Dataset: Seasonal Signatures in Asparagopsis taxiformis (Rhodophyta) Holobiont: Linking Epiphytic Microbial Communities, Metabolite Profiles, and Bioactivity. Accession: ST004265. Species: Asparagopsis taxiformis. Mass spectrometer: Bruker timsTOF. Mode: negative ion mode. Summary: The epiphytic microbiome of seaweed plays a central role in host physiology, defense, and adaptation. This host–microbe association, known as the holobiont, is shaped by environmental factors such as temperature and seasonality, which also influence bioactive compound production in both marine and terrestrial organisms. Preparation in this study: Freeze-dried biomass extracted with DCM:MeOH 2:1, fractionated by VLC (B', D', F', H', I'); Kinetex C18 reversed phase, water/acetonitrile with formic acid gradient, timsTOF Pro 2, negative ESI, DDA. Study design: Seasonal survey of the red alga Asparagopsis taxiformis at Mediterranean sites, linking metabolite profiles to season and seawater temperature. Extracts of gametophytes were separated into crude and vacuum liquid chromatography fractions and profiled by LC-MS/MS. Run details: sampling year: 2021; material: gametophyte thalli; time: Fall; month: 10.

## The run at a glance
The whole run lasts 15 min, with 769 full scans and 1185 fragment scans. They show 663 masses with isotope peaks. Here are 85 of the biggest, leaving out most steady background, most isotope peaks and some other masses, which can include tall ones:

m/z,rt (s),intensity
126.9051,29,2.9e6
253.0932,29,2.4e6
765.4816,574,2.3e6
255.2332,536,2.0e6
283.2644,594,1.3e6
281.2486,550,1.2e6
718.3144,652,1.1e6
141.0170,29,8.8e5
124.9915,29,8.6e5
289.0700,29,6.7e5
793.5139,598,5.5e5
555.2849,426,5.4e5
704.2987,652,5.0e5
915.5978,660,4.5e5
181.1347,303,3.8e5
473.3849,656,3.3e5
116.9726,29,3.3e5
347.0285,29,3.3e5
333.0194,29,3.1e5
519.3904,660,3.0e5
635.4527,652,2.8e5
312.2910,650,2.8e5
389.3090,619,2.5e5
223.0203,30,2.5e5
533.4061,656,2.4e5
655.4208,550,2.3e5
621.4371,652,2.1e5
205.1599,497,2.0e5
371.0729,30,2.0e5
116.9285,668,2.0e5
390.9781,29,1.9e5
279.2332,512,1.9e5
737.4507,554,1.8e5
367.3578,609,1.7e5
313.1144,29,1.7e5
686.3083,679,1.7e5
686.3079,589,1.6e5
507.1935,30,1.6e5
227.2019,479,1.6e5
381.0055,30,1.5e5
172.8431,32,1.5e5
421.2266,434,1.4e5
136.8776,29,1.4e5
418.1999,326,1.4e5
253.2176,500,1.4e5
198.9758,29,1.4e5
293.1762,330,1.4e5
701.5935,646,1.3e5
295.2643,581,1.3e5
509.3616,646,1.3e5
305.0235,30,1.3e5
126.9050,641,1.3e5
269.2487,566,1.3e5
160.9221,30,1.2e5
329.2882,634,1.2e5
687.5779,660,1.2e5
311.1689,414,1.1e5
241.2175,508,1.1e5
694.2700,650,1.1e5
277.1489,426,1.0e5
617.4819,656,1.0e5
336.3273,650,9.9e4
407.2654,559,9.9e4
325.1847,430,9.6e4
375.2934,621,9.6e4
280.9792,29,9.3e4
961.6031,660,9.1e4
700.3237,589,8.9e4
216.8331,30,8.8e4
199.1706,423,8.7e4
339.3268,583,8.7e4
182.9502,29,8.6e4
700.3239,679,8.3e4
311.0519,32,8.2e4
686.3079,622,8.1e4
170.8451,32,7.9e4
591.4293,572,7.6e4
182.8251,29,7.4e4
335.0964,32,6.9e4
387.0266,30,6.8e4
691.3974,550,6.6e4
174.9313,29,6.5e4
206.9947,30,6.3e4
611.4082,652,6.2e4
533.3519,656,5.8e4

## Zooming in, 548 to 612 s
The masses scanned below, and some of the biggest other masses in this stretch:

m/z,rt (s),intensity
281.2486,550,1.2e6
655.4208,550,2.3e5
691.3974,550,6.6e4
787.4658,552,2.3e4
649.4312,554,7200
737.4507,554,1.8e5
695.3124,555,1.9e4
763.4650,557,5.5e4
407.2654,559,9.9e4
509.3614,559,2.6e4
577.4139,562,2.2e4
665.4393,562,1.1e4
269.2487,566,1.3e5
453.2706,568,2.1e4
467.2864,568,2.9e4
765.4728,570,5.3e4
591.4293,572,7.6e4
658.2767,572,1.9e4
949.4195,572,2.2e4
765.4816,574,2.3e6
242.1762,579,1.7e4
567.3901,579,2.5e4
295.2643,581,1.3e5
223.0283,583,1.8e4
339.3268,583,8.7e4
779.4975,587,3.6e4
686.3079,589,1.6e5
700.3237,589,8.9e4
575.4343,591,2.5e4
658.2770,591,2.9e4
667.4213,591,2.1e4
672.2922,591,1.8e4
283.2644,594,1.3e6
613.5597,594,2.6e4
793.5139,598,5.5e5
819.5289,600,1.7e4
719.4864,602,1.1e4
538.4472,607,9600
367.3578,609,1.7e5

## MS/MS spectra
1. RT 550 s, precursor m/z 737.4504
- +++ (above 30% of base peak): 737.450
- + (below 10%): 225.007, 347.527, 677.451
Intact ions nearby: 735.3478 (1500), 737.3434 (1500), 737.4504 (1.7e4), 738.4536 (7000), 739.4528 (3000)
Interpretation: Ion formula probably C37H69O12S-. This scan alone may not settle the call.
Fragment ions:
225.007 C6H9O7S-
677.451 C35H65O12- (loss of C2H4S)
737.450 precursor

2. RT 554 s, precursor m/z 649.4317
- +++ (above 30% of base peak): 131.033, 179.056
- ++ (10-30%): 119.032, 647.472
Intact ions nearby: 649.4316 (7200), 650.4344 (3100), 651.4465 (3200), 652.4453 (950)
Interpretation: Ion formula probably C37H61O9-.
Fragment ions:
179.056 C6H11O6-

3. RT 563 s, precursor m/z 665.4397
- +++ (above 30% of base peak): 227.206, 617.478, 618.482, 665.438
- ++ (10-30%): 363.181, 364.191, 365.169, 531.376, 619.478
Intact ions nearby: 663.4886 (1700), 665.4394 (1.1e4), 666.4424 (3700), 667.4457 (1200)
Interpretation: Composition C34H66O10P-; not identified further. This scan alone may not settle the call. Much of the strong signal is not assigned to this ion.

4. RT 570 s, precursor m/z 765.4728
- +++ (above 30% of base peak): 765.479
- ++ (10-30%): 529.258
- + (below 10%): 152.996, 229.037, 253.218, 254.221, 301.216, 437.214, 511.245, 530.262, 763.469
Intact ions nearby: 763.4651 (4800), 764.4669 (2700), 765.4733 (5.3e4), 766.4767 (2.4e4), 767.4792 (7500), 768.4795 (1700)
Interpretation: Fragments are those of a phosphatidylglycerol (or its isomer BMP). Mass fits PG 16:1_20:5, C42H71O10P, as [M-H]-.
Fragment ions:
152.996 C3H6O5P-
253.218 C16H29O2-
301.216 C20H29O2-
529.258 C26H42O9P-
765.479 precursor

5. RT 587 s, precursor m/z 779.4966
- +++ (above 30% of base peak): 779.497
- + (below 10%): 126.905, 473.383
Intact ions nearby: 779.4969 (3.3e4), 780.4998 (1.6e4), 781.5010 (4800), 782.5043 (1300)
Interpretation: Ion formula probably C40H75O12S-. This scan alone may not settle the call.

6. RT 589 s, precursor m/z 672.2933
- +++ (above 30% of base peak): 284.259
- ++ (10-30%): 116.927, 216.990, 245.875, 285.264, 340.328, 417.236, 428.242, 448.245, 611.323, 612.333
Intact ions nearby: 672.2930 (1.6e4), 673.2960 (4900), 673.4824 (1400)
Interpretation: Candidate ion formulas, none certain: C35H47NO10P- 0.14.

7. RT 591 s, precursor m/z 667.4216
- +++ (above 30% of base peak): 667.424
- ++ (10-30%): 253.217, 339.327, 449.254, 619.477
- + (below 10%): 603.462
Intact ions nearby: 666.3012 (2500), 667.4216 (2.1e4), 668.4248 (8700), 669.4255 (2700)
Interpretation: Ion formula probably C40H59O8-.
Fragment ions:
253.217 C16H29O2-
339.327 C22H43O2-
449.254 C25H37O7-
667.424 precursor

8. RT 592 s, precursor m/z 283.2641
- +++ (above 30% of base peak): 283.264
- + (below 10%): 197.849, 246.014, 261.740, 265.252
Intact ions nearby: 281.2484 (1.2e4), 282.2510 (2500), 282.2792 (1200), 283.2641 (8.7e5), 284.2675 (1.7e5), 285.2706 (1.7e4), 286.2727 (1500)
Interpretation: Composition C18H35O2-; not identified further. May be an in-source fragment.

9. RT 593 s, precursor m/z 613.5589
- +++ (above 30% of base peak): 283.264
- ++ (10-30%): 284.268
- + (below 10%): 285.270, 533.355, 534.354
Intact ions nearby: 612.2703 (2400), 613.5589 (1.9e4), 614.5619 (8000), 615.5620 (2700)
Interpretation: Candidate ion formulas, none certain: C41H73O3- 0.31.

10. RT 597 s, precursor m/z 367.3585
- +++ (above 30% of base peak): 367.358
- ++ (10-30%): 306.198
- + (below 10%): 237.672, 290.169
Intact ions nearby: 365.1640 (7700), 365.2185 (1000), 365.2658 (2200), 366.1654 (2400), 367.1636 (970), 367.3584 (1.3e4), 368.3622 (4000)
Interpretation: Ion formula probably C24H47O2-.

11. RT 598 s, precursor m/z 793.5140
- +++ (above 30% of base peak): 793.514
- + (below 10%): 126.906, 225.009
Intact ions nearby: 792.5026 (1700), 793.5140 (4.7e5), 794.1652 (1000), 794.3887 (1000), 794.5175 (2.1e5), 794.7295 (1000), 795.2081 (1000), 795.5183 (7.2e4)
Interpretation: Ion formula probably C41H77O12S-. This scan alone may not settle the call.

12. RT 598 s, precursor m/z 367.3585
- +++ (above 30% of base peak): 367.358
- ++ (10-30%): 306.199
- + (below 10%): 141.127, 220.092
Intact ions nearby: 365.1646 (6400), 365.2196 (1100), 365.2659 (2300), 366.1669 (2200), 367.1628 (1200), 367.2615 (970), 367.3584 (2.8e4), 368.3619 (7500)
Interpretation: Ion formula probably C24H47O2-. This scan alone may not settle the call.

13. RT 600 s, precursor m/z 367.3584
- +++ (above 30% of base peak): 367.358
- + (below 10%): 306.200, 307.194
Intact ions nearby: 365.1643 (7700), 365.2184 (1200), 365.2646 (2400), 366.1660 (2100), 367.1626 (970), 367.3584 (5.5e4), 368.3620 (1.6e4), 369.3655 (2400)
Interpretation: Composition C24H47O2-; not identified further. This scan alone may not settle the call.

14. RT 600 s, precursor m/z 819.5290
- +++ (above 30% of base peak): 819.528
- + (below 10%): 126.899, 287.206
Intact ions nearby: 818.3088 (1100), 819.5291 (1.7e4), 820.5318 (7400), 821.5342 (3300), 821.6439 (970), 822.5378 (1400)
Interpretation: C43H79O12S-; most likely C43H80O12S as [M-H]-. No structure assigned. This scan alone may not settle the call.
Fragment ions:
287.206 C16H31O2S-
819.528 precursor
Ranked candidates for C43H80O12S [M-H]-:
0.20 CCCCCCC=CCC=CCCCCCCCCOCC(COC1OC(CO)C(O)C(OS(=O)(=O)O)C1O)OC(=O)CCCCCCCCCCCCCC
0.06 CCCC=CCC=CCCCCCCCCOCC(COC1OC(CO)C(O)C(OS(=O)(=O)O)C1O)OC(=O)CCCCCCCCCCCCCCCCC
0.03 CCCCCC=CCC=CCCCCCCCCCCCCOCC(COC1OC(CO)C(O)C(OS(=O)(=O)O)C1O)OC(=O)CCCCCCCCCCC
0.03 CCCCCC=CCC=CCCCCCCCCCCOCC(COC1OC(CO)C(O)C(OS(=O)(=O)O)C1O)OC(=O)CCCCCCCCCCCCC
0.68 none of these

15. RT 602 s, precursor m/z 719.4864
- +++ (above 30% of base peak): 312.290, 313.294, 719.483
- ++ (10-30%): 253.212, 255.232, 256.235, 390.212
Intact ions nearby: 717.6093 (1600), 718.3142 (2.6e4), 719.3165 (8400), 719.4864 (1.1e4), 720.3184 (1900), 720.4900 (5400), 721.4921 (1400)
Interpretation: Composition C38H72O10P-; not identified further. This scan alone may not settle the call.

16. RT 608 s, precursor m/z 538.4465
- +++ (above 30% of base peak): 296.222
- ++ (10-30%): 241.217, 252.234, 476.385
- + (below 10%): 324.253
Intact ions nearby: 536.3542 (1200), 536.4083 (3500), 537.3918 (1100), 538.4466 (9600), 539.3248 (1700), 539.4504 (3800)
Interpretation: Ion formula probably C32H60NO5-.

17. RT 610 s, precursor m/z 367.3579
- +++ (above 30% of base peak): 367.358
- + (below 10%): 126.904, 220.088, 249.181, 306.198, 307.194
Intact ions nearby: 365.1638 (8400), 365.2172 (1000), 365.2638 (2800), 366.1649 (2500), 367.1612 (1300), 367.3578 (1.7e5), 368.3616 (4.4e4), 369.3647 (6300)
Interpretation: Ion formula probably C24H47O2-.

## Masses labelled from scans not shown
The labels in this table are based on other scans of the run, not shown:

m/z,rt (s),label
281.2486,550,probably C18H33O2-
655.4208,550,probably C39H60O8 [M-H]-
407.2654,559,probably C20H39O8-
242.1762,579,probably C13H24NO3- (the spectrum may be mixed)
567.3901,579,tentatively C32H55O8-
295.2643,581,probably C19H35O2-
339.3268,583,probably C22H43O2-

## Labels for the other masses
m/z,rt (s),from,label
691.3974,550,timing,probably [M+Cl]- of the molecule that gives 655.4208 (C39H60O8)
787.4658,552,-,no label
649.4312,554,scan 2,tentatively C37H61O9-
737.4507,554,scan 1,tentatively C37H69O12S-
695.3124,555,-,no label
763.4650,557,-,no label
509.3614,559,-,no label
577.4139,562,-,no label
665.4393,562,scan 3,probably C34H66O10P- (the spectrum may be mixed)
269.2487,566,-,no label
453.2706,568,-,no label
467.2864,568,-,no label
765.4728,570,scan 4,"PG 16:1_20:5 or its isomer BMP, C42H71O10P [M-H]-"
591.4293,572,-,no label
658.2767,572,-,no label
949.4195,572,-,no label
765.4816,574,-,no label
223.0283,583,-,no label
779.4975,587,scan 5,tentatively C40H75O12S-
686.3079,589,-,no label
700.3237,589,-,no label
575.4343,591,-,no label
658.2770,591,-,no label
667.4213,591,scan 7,tentatively C40H59O8-
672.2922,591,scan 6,no label
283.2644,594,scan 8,probably C18H35O2-
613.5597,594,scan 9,no label
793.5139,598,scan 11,tentatively C41H77O12S-
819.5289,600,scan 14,probably C43H80O12S [M-H]-
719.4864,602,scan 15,probably C38H72O10P-
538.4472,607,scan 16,tentatively C32H60NO5-
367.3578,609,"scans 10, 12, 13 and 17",tentatively C24H47O2-

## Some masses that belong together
- At 550 s, 2 masses probably come from one molecule, C39H60O8: 655.4208 [M-H]- and 691.3974 [M+Cl]-.